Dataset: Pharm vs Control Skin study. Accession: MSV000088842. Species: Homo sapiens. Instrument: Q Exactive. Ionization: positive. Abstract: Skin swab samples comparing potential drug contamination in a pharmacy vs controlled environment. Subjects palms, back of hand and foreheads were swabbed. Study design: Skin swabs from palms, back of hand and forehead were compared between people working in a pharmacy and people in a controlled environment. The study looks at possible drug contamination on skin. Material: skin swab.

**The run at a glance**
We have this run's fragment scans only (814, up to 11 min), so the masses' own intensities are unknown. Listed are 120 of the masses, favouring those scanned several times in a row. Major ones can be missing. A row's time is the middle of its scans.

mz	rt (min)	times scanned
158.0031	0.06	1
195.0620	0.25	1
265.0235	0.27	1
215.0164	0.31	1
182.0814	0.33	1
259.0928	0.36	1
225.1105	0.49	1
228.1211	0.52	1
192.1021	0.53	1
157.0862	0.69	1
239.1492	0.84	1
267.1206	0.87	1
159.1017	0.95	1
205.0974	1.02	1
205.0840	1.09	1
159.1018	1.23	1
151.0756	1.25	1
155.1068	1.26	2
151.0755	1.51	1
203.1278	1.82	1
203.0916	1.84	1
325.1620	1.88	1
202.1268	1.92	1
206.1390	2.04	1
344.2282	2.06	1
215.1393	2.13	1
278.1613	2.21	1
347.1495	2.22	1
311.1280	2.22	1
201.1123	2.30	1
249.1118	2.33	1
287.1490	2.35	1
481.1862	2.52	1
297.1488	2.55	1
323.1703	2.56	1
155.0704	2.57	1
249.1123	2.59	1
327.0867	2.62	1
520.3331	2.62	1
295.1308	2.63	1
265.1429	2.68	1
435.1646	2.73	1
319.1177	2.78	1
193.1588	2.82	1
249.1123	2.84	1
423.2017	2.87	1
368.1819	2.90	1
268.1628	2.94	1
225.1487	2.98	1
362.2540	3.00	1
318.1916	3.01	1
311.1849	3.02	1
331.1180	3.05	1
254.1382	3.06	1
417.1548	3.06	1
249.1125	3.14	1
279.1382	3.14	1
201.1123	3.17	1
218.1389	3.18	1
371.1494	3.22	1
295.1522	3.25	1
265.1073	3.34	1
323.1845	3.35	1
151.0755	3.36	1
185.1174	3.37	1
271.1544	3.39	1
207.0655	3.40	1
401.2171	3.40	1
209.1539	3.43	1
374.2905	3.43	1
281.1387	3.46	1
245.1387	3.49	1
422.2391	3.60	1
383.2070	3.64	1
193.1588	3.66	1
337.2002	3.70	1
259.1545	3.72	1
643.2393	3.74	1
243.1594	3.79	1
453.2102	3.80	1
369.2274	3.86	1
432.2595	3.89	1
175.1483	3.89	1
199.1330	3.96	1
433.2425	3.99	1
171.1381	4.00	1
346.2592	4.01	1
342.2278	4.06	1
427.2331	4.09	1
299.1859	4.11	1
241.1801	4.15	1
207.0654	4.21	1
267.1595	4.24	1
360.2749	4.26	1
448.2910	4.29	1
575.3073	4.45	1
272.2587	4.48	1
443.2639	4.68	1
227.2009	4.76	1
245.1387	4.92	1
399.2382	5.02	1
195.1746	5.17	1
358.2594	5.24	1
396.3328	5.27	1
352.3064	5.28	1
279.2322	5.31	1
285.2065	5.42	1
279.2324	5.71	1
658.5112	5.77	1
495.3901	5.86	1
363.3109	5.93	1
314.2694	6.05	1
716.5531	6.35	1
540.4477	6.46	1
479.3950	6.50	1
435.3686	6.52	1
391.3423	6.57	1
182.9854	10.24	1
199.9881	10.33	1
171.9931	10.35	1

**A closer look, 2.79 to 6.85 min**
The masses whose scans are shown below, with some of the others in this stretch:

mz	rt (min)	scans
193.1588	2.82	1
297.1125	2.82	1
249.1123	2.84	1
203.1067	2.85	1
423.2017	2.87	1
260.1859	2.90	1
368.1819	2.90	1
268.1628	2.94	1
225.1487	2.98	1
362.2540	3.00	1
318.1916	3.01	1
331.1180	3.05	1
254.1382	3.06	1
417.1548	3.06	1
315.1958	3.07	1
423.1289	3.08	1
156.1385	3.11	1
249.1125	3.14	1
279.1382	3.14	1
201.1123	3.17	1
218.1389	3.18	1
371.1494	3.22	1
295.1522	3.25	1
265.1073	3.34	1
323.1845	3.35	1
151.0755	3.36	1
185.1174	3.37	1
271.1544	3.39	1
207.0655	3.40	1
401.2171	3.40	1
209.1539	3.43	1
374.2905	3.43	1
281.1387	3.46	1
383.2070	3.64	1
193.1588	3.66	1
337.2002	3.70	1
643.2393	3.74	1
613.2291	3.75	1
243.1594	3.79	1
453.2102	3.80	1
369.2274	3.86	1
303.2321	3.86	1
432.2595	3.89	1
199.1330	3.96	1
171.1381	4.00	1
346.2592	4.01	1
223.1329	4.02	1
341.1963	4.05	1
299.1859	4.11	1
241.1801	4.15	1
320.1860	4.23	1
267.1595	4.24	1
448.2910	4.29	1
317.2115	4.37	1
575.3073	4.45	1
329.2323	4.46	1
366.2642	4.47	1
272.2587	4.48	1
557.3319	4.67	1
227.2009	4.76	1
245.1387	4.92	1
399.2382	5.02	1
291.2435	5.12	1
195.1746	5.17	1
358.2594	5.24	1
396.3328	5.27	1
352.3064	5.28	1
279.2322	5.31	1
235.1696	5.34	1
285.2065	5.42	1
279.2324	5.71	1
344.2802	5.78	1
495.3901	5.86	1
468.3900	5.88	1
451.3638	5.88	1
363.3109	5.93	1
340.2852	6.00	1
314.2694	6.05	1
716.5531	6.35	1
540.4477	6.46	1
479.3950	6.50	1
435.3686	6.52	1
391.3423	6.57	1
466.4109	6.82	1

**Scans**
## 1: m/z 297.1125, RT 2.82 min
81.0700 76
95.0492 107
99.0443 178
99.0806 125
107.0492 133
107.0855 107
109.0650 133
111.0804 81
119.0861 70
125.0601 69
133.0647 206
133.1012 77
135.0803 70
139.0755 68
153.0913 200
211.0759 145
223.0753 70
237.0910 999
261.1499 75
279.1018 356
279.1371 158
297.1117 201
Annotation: Composition C18H17O4+; not identified further. Possibly formed in the source.
Peaks: 81.0700 C6H9+; 95.0492 C6H7O+; 99.0443 C5H7O2+ (C13H10O2 lost); 99.0806 C6H11O+ (C12H6O3 lost); 107.0492 C7H7O+ (C11H10O3 lost); 107.0855 C8H11+ (C10H6O4 lost); 109.0650 C7H9O+ (C11H8O3 lost); 111.0804 C7H11O+ (C11H6O3 lost); 119.0861 C9H11+ (C9H6O4 lost); 125.0601 C7H9O2+ (C11H8O2 lost); 133.0647 C9H9O+ (C9H8O3 lost); 133.1012 C10H13+ (C8H4O4 lost); 135.0803 C9H11O+ (C9H6O3 lost); 139.0755 C8H11O2+ (C10H6O2 lost); 211.0759 C14H11O2+ (C4H6O2 lost); 223.0753 C15H11O2+ (C3H6O2 lost); 237.0910 C16H13O2+ (C2H4O2 lost); 279.1018 C18H15O3+ (H2O lost); 297.1117 C18H17O4+ (precursor)

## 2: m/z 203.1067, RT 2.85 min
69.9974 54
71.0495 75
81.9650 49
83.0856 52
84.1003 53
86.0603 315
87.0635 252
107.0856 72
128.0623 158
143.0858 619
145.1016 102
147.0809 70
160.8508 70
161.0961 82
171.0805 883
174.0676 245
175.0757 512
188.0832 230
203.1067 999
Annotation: Composition C13H15O2+; not identified further.
Peaks: 71.0495 C4H7O+ (C9H8O lost); 83.0856 C6H11+ (C7H4O2 lost); 107.0856 C8H11+ (C5H4O2 lost); 128.0623 C10H8+•; 143.0858 C11H11+ (C2H4O2 lost); 145.1016 C11H13+ (C2H2O2 lost); 147.0809 C10H11O+ (C3H4O lost); 161.0961 C11H13O+ (C2H2O lost); 171.0805 C12H11O+ (CH4O lost); 174.0676 C11H10O2+•; 175.0757 C11H11O2+ (C2H4 lost); 188.0832 C12H12O2+•; 203.1067 C13H15O2+ (precursor)

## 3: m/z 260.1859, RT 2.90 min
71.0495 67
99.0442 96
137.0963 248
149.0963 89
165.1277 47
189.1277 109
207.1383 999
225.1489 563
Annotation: Composition C13H26NO4+; not identified further.
Peaks: 71.0495 C4H7O+ (C9H19NO3 lost); 99.0442 C5H7O2+ (C8H19NO2 lost); 137.0963 C9H13O+; 149.0963 C10H13O+; 165.1277 C11H17O+; 189.1277 C13H17O+; 207.1383 C13H19O2+ (2 H2O + NH3 lost); 225.1489 C13H21O3+ (H2O + NH3 lost)

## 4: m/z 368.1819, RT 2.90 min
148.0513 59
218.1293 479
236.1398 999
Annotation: Likely formula C17H25N3O6 ([M+H]+, ion C17H26N3O6+). Class: Pyrimidine nucleosides.
Chance of each structure for C17H25N3O6 [M+H]+: CCCCCC(O)c1cnc2ccn(C3OC(CO)C(O)C3O)c(=O)n12 (in silico), p=0.15; something else, p=0.85
Peaks: 148.0513 C7H6N3O+; 218.1293 C12H16N3O+ (C5H10O5 lost); 236.1398 C12H18N3O2+ (C5H8O4 lost)

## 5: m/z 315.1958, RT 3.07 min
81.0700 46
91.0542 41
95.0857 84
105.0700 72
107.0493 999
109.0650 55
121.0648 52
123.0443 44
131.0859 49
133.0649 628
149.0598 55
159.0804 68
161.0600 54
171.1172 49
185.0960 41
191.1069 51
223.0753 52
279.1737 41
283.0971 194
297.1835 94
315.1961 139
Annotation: Composition C20H27O3+; not identified further.
Peaks: 81.0700 C6H9+; 91.0542 C7H7+; 95.0857 C7H11+; 105.0700 C8H9+; 107.0493 C7H7O+; 109.0650 C7H9O+; 121.0648 C8H9O+ (C12H18O2 lost); 123.0443 C7H7O2+ (C13H20O lost); 131.0859 C10H11+ (C10H16O3 lost); 133.0649 C9H9O+ (C11H18O2 lost); 149.0598 C9H9O2+ (C11H18O lost); 159.0804 C11H11O+ (C9H16O2 lost); 161.0600 C10H9O2+ (C10H18O lost); 171.1172 C13H15+ (C7H12O3 lost); 185.0960 C13H13O+ (C7H14O2 lost); 191.1069 C12H15O2+ (C8H12O lost); 315.1961 C20H27O3+ (precursor)

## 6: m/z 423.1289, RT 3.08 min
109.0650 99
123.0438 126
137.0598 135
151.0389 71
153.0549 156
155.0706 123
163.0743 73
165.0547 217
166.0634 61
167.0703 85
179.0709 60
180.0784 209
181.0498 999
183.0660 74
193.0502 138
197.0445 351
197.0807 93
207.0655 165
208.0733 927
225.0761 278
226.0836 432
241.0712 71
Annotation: Likely formula C20H22O10 ([M+H]+, ion C20H23O10+).
Chance of each structure for C20H22O10 [M+H]+: COc1cc(C(=O)C(CO)Oc2c(OC)cc(C(=O)O)cc2OC)cc(OC)c1O, p=0.47; something else, p=0.53
Peaks: 109.0650 C7H9O+; 123.0438 C7H7O2+; 137.0598 C8H9O2+; 151.0389 C8H7O3+; 153.0549 C8H9O3+; 155.0706 C8H11O3+; 165.0547 C9H9O3+; 167.0703 C9H11O3+; 179.0709 C10H11O3+; 180.0784 C10H12O3+•; 181.0498 C9H9O4+; 183.0660 C9H11O4+; 193.0502 C10H9O4+; 197.0445 C9H9O5+; 197.0807 C10H13O4+; 207.0655 C11H11O4+; 208.0733 C11H12O4+•; 225.0761 C11H13O5+ (C9H10O5 lost); 226.0836 C11H14O5+•; 241.0712 C11H13O6+ (C9H10O4 lost)

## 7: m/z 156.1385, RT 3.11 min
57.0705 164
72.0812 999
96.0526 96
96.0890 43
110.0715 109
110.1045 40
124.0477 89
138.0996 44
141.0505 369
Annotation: Composition C9H18NO+; not identified further.
Peaks: 57.0705 C4H9+ (C5H9NO lost); 72.0812 C4H10N+ (C5H8O lost)

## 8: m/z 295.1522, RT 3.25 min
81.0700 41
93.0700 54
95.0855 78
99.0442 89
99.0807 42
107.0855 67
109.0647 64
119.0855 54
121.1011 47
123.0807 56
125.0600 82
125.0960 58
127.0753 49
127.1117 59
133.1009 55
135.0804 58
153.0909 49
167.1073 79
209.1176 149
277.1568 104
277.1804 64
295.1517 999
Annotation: Composition C14H24NaO5+; not identified further. This ion alone may not settle the call.
Peaks: 81.0700 C6H9+; 93.0700 C7H9+; 95.0855 C7H11+; 99.0442 C5H7O2+ (C9H17NaO3 lost); 99.0807 C6H11O+ (C8H13NaO4 lost); 107.0855 C8H11+ (C6H13NaO5 lost); 109.0647 C7H9O+ (C7H15NaO4 lost); 119.0855 C9H11+; 121.1011 C9H13+ (C5H11NaO5 lost); 123.0807 C8H11O+ (C6H13NaO4 lost); 125.0600 C7H9O2+ (C7H15NaO3 lost); 125.0960 C8H13O+ (C6H11NaO4 lost); 127.0753 C7H11O2+ (C7H13NaO3 lost); 127.1117 C8H15O+ (C6H9NaO4 lost); 133.1009 C10H13+; 135.0804 C9H11O+; 153.0909 C9H13O2+ (C5H11NaO3 lost); 167.1073 C10H15O2+ (C4H9NaO3 lost); 209.1176 C12H17O3+; 295.1517 C14H24NaO5+ (precursor)

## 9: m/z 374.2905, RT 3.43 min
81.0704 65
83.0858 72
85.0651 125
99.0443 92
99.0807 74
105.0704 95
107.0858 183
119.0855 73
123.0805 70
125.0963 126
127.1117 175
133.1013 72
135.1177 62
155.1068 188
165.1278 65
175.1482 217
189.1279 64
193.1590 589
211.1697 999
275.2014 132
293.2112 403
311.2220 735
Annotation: The ion is best explained as C20H40NO5+.
Peaks: 81.0704 C6H9+; 83.0858 C6H11+; 85.0651 C5H9O+; 99.0443 C5H7O2+; 99.0807 C6H11O+; 105.0704 C8H9+; 107.0858 C8H11+; 119.0855 C9H11+; 123.0805 C8H11O+; 125.0963 C8H13O+; 127.1117 C8H15O+; 133.1013 C10H13+; 135.1177 C10H15+; 155.1068 C9H15O2+; 165.1278 C11H17O+; 175.1482 C13H19+; 189.1279 C13H17O+; 193.1590 C13H21O+; 211.1697 C13H23O2+ (C7H17NO3 lost); 275.2014 C18H27O2+; 293.2112 C18H29O3+; 311.2220 C18H31O4+

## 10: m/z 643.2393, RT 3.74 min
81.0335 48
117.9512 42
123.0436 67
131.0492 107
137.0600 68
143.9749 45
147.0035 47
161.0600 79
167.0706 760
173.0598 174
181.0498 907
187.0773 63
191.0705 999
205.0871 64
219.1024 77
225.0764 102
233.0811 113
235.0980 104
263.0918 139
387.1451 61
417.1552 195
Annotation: Likely formula C33H38O13 ([M+H]+, ion C33H39O13+). Class: Furanoid lignans.
Peaks: 81.0335 C5H5O+; 123.0436 C7H7O2+; 131.0492 C9H7O+; 137.0600 C8H9O2+; 161.0600 C10H9O2+; 167.0706 C9H11O3+; 173.0598 C11H9O2+; 181.0498 C9H9O4+; 191.0705 C11H11O3+; 205.0871 C12H13O3+; 219.1024 C13H15O3+; 225.0764 C11H13O5+; 233.0811 C13H13O4+; 263.0918 C14H15O5+; 387.1451 C21H23O7+; 417.1552 C22H25O8+

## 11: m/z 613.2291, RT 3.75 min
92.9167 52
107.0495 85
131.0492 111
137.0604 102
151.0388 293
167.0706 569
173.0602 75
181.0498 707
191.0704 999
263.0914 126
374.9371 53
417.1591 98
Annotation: Likely formula C32H36O12 ([M+H]+, ion C32H37O12+). Class: Furanoid lignans.
Peaks: 107.0495 C7H7O+; 131.0492 C9H7O+; 137.0604 C8H9O2+; 151.0388 C8H7O3+; 167.0706 C9H11O3+; 173.0602 C11H9O2+; 181.0498 C9H9O4+; 191.0704 C11H11O3+; 263.0914 C14H15O5+

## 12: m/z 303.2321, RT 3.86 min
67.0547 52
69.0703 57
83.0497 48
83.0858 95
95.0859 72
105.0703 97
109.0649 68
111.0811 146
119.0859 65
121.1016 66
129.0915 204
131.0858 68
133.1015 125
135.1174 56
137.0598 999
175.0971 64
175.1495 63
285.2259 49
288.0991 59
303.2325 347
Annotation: Composition C20H31O2+; not identified further.
Peaks: 67.0547 C5H7+; 69.0703 C5H9+; 83.0497 C5H7O+; 83.0858 C6H11+; 95.0859 C7H11+; 105.0703 C8H9+ (C12H22O2 lost); 109.0649 C7H9O+ (C13H22O lost); 111.0811 C7H11O+ (C13H20O lost); 119.0859 C9H11+ (C11H20O2 lost); 121.1016 C9H13+ (C11H18O2 lost); 129.0915 C7H13O2+ (C13H18 lost); 131.0858 C10H11+ (C10H20O2 lost); 133.1015 C10H13+ (C10H18O2 lost); 135.1174 C10H15+ (C10H16O2 lost); 137.0598 C8H9O2+ (C12H22 lost); 303.2325 C20H31O2+ (precursor)

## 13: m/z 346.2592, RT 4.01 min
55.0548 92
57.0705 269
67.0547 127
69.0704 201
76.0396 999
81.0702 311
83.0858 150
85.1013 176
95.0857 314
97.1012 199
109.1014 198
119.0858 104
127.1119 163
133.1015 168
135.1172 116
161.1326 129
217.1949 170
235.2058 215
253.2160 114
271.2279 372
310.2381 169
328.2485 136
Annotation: Level 3: related to the [M+H]+ ion of 3-hydroxyhexadecanoyl glycine, CCCCCCCCCCCCCC(O)CC(=O)NCC(=O)O, with +O (+15.9949 Da). 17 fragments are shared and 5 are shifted. So [M+H]+ of C18H35NO5. The scaffold is a hypothesis.
Peaks: 55.0548 C4H7+; 57.0705 C4H9+; 67.0547 C5H7+; 69.0704 C5H9+; 76.0396 C2H6NO2+; 81.0702 C6H9+; 83.0858 C6H11+; 85.1013 C6H13+; 95.0857 C7H11+; 97.1012 C7H13+; 109.1014 C8H13+; 127.1119 C8H15O+; 135.1172 C10H15+; 235.2058 C16H27O+; 253.2160 C16H29O2+ (C2H7NO3 lost); 328.2485 C18H34NO4+ (H2O lost)

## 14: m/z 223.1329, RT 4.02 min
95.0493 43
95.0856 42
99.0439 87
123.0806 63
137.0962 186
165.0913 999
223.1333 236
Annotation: Composition C13H19O3+; not identified further.
Peaks: 95.0493 C6H7O+ (C7H12O2 lost); 95.0856 C7H11+ (C6H8O3 lost); 99.0439 C5H7O2+ (C8H12O lost); 123.0806 C8H11O+ (C5H8O2 lost); 137.0962 C9H13O+ (C4H6O2 lost); 165.0913 C10H13O2+ (C3H6O lost); 223.1333 C13H19O3+ (precursor)

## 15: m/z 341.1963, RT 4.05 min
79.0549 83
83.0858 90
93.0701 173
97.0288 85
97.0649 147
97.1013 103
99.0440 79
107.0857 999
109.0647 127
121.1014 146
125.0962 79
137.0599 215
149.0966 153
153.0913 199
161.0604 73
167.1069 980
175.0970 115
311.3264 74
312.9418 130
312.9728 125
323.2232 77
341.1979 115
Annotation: Composition C18H29O6+; not identified further.
Peaks: 79.0549 C6H7+; 83.0858 C6H11+; 93.0701 C7H9+; 97.0288 C5H5O2+; 97.0649 C6H9O+; 97.1013 C7H13+; 99.0440 C5H7O2+; 107.0857 C8H11+; 109.0647 C7H9O+; 121.1014 C9H13+; 125.0962 C8H13O+; 137.0599 C8H9O2+; 149.0966 C10H13O+ (C8H16O5 lost); 153.0913 C9H13O2+ (C9H16O4 lost); 161.0604 C10H9O2+; 167.1069 C10H15O2+ (C8H14O4 lost); 175.0970 C8H15O4+ (C10H14O2 lost); 341.1979 C18H29O6+ (precursor)

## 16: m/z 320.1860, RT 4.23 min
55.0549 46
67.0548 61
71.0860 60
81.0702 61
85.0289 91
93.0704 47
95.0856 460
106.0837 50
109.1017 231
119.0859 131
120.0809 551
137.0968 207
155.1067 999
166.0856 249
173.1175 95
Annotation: Likely formula C18H25NO4 ([M+H]+, ion C18H26NO4+). Class: Carboxylic acids and derivatives.
Peaks: 55.0549 C4H7+; 67.0548 C5H7+; 71.0860 C5H11+; 81.0702 C6H9+; 85.0289 C4H5O2+; 93.0704 C7H9+; 95.0856 C7H11+; 109.1017 C8H13+; 119.0859 C9H11+; 120.0809 C8H10N+; 137.0968 C9H13O+ (C9H13NO3 lost); 155.1067 C9H15O2+ (C9H11NO2 lost); 166.0856 C9H12NO2+ (C9H14O2 lost); 173.1175 C9H17O3+ (C9H9NO lost)

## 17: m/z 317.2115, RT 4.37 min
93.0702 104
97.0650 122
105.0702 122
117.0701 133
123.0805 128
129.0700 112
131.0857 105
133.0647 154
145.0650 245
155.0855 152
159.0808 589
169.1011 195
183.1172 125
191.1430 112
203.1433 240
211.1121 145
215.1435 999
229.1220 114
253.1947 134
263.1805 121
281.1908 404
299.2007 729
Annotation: Composition C20H29O3+; not identified further.
Peaks: 93.0702 C7H9+; 97.0650 C6H9O+; 105.0702 C8H9+; 117.0701 C9H9+; 123.0805 C8H11O+ (C12H18O2 lost); 129.0700 C10H9+ (C10H20O3 lost); 131.0857 C10H11+ (C10H18O3 lost); 133.0647 C9H9O+ (C11H20O2 lost); 145.0650 C10H9O+ (C10H20O2 lost); 155.0855 C12H11+ (C8H18O3 lost); 159.0808 C11H11O+ (C9H18O2 lost); 169.1011 C13H13+ (C7H16O3 lost); 183.1172 C14H15+ (C6H14O3 lost); 191.1430 C13H19O+ (C7H10O2 lost); 203.1433 C14H19O+ (C6H10O2 lost); 215.1435 C15H19O+ (C5H10O2 lost); 229.1220 C15H17O2+ (C5H12O lost); 253.1947 C19H25+ (CH2O2 + H2O lost); 263.1805 C20H23+ (3 H2O lost); 281.1908 C20H25O+ (2 H2O lost); 299.2007 C20H27O2+ (H2O lost)

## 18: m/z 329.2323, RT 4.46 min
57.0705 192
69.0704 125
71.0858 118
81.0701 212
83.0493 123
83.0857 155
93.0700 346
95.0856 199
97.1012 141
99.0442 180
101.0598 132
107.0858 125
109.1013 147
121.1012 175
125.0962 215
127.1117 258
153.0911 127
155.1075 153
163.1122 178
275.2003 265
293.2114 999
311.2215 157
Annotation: Composition C18H33O5+; not identified further.
Peaks: 57.0705 C4H9+; 69.0704 C5H9+; 71.0858 C5H11+; 81.0701 C6H9+; 83.0493 C5H7O+; 83.0857 C6H11+; 93.0700 C7H9+; 95.0856 C7H11+; 97.1012 C7H13+; 99.0442 C5H7O2+; 101.0598 C5H9O2+; 107.0858 C8H11+; 109.1013 C8H13+; 121.1012 C9H13+; 125.0962 C8H13O+; 127.1117 C8H15O+; 153.0911 C9H13O2+ (C9H20O3 lost); 155.1075 C9H15O2+ (C9H18O3 lost); 163.1122 C11H15O+; 275.2003 C18H27O2+ (3 H2O lost); 293.2114 C18H29O3+ (2 H2O lost); 311.2215 C18H31O4+ (H2O lost)

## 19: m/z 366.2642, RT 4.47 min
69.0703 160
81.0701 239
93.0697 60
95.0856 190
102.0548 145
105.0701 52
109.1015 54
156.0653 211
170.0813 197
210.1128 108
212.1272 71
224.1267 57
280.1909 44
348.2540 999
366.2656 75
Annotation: Likely formula C21H35NO4 ([M+H]+, ion C21H36NO4+).
Peaks: 69.0703 C5H9+; 81.0701 C6H9+; 93.0697 C7H9+; 95.0856 C7H11+; 102.0548 C4H8NO2+; 105.0701 C8H9+; 109.1015 C8H13+; 156.0653 C7H10NO3+; 170.0813 C8H12NO3+ (C13H24O lost); 210.1128 C11H16NO3+ (C10H20O lost); 280.1909 C16H26NO3+ (C5H10O lost); 348.2540 C21H34NO3+ (H2O lost); 366.2656 C21H36NO4+ (precursor)

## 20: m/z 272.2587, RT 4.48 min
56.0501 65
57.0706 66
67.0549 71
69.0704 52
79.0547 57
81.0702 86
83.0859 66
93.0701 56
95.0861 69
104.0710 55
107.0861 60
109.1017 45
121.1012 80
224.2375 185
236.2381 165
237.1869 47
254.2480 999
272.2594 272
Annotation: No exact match. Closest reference: 1-(hydroxyamino)pentadecan-2-ol, CCCCCCCCCCCCCC(O)CNO ([M+H]+ 260.2584), shifted by +12.0000 (+C). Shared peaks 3, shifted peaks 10. Formula C16H33NO2, [M+H]+. The formula is firmer than the structure.
Peaks: 56.0501 C3H6N+; 57.0706 C4H9+; 67.0549 C5H7+; 69.0704 C5H9+; 79.0547 C6H7+; 81.0702 C6H9+; 83.0859 C6H11+ (C10H23NO2 lost); 93.0701 C7H9+; 95.0861 C7H11+; 107.0861 C8H11+; 109.1017 C8H13+; 121.1012 C9H13+; 224.2375 C15H30N+ (CH4O2 lost); 236.2381 C16H30N+ (2 H2O lost); 254.2480 C16H32NO+ (H2O lost); 272.2594 C16H34NO2+ (precursor)

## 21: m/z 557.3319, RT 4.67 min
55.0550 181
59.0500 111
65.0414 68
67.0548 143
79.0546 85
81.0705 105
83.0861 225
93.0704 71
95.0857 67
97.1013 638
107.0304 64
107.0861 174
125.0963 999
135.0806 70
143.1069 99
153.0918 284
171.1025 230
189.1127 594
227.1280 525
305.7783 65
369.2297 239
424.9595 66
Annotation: Composition C29H49O10+; not identified further.
Peaks: 55.0550 C4H7+; 59.0500 C3H7O+; 67.0548 C5H7+; 79.0546 C6H7+; 81.0705 C6H9+; 83.0861 C6H11+; 93.0704 C7H9+; 95.0857 C7H11+; 97.1013 C7H13+; 107.0861 C8H11+; 125.0963 C8H13O+; 135.0806 C9H11O+; 143.1069 C8H15O2+; 153.0918 C9H13O2+; 171.1025 C9H15O3+; 189.1127 C9H17O4+; 227.1280 C12H19O4+

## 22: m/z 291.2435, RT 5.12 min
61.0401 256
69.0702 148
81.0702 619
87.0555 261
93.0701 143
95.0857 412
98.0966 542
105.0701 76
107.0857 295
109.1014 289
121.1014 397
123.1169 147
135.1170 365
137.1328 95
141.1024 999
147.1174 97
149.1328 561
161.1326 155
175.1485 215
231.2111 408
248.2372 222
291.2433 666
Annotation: Best ion formula, uncertain: C18H31N2O+.
Peaks: 69.0702 C5H9+; 81.0702 C6H9+; 87.0555 C3H7N2O+; 93.0701 C7H9+ (C11H22N2O lost); 95.0857 C7H11+ (C11H20N2O lost); 98.0966 C6H12N+ (C12H19NO lost); 105.0701 C8H9+ (C10H22N2O lost); 107.0857 C8H11+ (C10H20N2O lost); 109.1014 C8H13+ (C10H18N2O lost); 121.1014 C9H13+ (C9H18N2O lost); 123.1169 C9H15+ (C9H16N2O lost); 135.1170 C10H15+ (C8H16N2O lost); 137.1328 C10H17+ (C8H14N2O lost); 141.1024 C7H13N2O+ (C11H18 lost); 147.1174 C11H15+ (C7H16N2O lost); 149.1328 C11H17+ (C7H14N2O lost); 161.1326 C12H17+ (C6H14N2O lost); 175.1485 C13H19+ (C5H12N2O lost); 231.2111 C17H27+ (CH4N2O lost); 248.2372 C17H30N+ (HNCO lost); 291.2433 C18H31N2O+ (precursor)

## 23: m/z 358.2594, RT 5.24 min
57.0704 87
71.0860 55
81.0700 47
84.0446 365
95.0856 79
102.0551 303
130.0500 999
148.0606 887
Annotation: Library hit: CCCCCCCCCCCCCC(=O)NC(CCC(=O)O)C(=O)O; C19H35NO5; [M+H]+. Chain, branch and double-bond positions are not determined.
Peaks: 81.0700 C6H9+; 84.0446 C4H6NO+; 95.0856 C7H11+; 102.0551 C4H8NO2+; 130.0500 C5H8NO3+; 148.0606 C5H10NO4+

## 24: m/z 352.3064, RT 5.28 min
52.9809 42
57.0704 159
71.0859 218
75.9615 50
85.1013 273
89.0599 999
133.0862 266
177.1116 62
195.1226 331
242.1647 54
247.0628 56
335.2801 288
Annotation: Likely formula C18H38O5 ([M+NH4]+, ion C18H42NO5+). Class: Organooxygen compounds.
Chance of each structure for C18H38O5 [M+NH4]+: 2-[2-[2-(2-decoxyethoxy)ethoxy]ethoxy]ethanol, CCCCCCCCCCOCCOCCOCCOCCO, p=0.37; 2-[2-[2-[2-(8-methylnonoxy)ethoxy]ethoxy]ethoxy]ethanol, CC(C)CCCCCCCOCCOCCOCCOCCO, p=0.05; something else, p=0.58
Peaks: 57.0704 C4H9+; 71.0859 C5H11+; 85.1013 C6H13+; 195.1226 C8H19O5+ (C10H23N lost); 335.2801 C18H39O5+ (NH3 lost)

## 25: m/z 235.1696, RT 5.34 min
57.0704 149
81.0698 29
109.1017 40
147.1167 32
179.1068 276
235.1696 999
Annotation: Composition C15H23O2+; not identified further.
Peaks: 57.0704 C4H9+ (C11H14O2 lost); 81.0698 C6H9+ (C9H14O2 lost); 109.1017 C8H13+ (C7H10O2 lost); 147.1167 C11H15+ (C4H8O2 lost); 179.1068 C11H15O2+ (C4H8 lost); 235.1696 C15H23O2+ (precursor)

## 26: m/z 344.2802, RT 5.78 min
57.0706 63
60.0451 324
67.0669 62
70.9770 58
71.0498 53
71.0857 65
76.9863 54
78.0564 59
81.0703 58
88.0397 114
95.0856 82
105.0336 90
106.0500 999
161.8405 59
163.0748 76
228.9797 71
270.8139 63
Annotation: Composition C19H38NO4+; not identified further. Class: Carboxylic acids and derivatives.
Peaks: 57.0706 C4H9+; 60.0451 C2H6NO+; 71.0498 C4H7O+; 71.0857 C5H11+; 81.0703 C6H9+; 88.0397 C3H6NO2+; 95.0856 C7H11+; 105.0336 C7H5O+; 106.0500 C3H8NO3+; 163.0748 C10H11O2+

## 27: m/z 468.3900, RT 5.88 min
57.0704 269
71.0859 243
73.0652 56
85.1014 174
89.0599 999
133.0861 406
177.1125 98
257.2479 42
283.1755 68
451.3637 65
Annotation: Tentatively Hexaethylene glycol monododecyl ether, CCCCCCCCCCCCOCCOCCOCCOCCOCCOCCO or a related isomer (C24H50O7, [M+NH4]+). Class: Organooxygen compounds.
Peaks: 57.0704 C4H9+; 71.0859 C5H11+; 73.0652 C4H9O+; 85.1014 C6H13+; 257.2479 C16H33O2+; 283.1755 C12H27O7+ (C12H27N lost); 451.3637 C24H51O7+ (NH3 lost)

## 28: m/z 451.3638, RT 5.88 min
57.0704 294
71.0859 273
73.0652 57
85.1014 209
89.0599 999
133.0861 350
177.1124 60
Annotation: Elutes with scan 27, and together they fit one molecule, C24H50O7, as [M+NH4]+ there and [M+H]+ here. The ion is then C24H51O7+.
Peaks: 57.0704 C4H9+; 71.0859 C5H11+; 73.0652 C4H9O+; 85.1014 C6H13+

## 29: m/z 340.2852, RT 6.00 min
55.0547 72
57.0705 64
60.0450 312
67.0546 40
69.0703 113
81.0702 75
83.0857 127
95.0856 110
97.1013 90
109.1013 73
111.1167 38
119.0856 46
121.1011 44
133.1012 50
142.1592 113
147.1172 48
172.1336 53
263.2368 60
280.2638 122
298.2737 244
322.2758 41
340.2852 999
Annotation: Composition C20H38NO3+; not identified further.
Peaks: 55.0547 C4H7+; 57.0705 C4H9+; 60.0450 C2H6NO+; 67.0546 C5H7+; 69.0703 C5H9+; 81.0702 C6H9+; 83.0857 C6H11+; 95.0856 C7H11+; 97.1013 C7H13+; 109.1013 C8H13+; 111.1167 C8H15+; 119.0856 C9H11+; 121.1011 C9H13+; 133.1012 C10H13+; 142.1592 C9H20N+ (C11H18O3 lost); 147.1172 C11H15+; 172.1336 C9H18NO2+ (C11H20O lost); 263.2368 C18H31O+ (C2H7NO2 lost); 280.2638 C18H34NO+ (C2H4O2 lost); 298.2737 C18H36NO2+ (C2H2O lost); 340.2852 C20H38NO3+ (precursor)

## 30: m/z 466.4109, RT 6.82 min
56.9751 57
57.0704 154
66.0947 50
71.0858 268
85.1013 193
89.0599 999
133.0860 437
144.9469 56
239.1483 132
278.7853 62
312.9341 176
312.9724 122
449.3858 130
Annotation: Likely formula C25H52O6 ([M+NH4]+, ion C25H56NO6+). Class: Organooxygen compounds.
Chance of each structure for C25H52O6 [M+NH4]+: CCCCCCCCCCCCCCCOCCOCCOCCOCCOCCO, p=0.54; something else, p=0.46
Peaks: 57.0704 C4H9+; 71.0858 C5H11+; 85.1013 C6H13+; 239.1483 C10H23O6+

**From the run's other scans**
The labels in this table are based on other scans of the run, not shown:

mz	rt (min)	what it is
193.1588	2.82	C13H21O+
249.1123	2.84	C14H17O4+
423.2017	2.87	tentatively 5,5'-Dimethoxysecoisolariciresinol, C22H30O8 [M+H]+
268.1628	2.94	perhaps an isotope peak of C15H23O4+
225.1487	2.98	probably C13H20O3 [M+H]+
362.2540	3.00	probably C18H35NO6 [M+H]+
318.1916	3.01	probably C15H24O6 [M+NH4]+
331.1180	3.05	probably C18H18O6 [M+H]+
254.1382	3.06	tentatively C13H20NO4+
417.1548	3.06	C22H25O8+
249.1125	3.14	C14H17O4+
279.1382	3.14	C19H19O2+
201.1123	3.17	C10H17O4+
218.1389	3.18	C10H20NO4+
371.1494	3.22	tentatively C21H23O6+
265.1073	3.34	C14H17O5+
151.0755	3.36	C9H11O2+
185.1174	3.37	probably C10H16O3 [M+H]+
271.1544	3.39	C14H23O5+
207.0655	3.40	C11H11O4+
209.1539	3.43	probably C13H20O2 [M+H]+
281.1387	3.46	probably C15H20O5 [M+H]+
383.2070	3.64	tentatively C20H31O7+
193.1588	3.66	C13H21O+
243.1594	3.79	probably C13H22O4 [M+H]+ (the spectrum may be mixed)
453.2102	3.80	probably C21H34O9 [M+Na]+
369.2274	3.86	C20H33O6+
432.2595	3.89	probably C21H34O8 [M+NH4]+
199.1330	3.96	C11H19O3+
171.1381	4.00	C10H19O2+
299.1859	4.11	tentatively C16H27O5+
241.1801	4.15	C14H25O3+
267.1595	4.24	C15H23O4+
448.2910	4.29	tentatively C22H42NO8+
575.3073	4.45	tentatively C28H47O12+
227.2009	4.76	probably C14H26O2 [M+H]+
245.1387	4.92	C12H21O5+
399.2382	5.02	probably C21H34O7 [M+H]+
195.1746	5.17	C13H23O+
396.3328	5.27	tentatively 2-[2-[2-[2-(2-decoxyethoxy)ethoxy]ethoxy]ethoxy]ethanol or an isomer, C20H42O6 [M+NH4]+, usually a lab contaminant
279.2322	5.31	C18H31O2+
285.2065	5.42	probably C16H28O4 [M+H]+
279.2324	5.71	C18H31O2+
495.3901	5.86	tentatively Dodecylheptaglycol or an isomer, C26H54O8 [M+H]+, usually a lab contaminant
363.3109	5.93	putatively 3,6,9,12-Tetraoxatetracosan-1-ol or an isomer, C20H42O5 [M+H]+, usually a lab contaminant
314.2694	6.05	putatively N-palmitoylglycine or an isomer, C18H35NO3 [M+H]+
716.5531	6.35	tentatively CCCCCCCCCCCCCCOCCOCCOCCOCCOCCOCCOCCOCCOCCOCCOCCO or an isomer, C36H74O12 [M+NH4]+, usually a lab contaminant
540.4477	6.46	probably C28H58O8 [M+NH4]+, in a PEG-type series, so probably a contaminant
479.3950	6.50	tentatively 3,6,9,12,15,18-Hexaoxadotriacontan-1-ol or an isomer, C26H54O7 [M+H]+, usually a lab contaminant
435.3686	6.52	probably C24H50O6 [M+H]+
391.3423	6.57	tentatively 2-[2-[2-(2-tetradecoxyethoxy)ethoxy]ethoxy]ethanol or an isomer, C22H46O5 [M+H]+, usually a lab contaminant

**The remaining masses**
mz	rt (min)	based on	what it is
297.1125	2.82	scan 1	C18H17O4+
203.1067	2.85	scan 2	C13H15O2+
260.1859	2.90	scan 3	C13H26NO4+
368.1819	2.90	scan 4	probably C17H25N3O6 [M+H]+
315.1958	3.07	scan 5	C20H27O3+
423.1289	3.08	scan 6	probably C20H22O10 [M+H]+
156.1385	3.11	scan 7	C9H18NO+
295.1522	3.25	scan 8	probably C14H24NaO5+
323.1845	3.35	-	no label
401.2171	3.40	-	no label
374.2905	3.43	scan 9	C20H40NO5+
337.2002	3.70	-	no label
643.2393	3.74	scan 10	probably C33H38O13 [M+H]+
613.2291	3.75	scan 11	probably C32H36O12 [M+H]+
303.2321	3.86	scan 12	C20H31O2+
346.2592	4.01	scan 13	probably C18H35NO5 [M+H]+
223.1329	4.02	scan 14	C13H19O3+
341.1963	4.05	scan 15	C18H29O6+
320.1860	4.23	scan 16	probably C18H25NO4 [M+H]+
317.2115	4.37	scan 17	C20H29O3+
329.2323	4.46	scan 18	C18H33O5+
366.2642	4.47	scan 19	probably C21H35NO4 [M+H]+
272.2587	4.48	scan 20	probably C16H33NO2 [M+H]+
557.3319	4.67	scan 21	C29H49O10+
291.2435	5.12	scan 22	tentatively C18H31N2O+
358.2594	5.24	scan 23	putatively CCCCCCCCCCCCCC(=O)NC(CCC(=O)O)C(=O)O or an isomer, C19H35NO5 [M+H]+
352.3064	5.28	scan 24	probably C18H38O5 [M+NH4]+
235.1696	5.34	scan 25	C15H23O2+
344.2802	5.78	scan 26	C19H38NO4+
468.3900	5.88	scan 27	tentatively Hexaethylene glycol monododecyl ether or an isomer, C24H50O7 [M+NH4]+, usually a lab contaminant
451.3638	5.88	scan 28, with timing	probably [M+H]+ of the molecule that gives 468.3900 (tentatively Hexaethylene glycol monododecyl ether or an isomer), usually a lab contaminant
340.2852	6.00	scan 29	C20H38NO3+
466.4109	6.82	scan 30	probably C25H52O6 [M+NH4]+

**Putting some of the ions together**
- At 5.88 min, 2 masses probably come from one molecule, tentatively Hexaethylene glycol monododecyl ether or an isomer (C24H50O7), usually a lab contaminant: 468.3900 [M+NH4]+ and 451.3638 [M+H]+.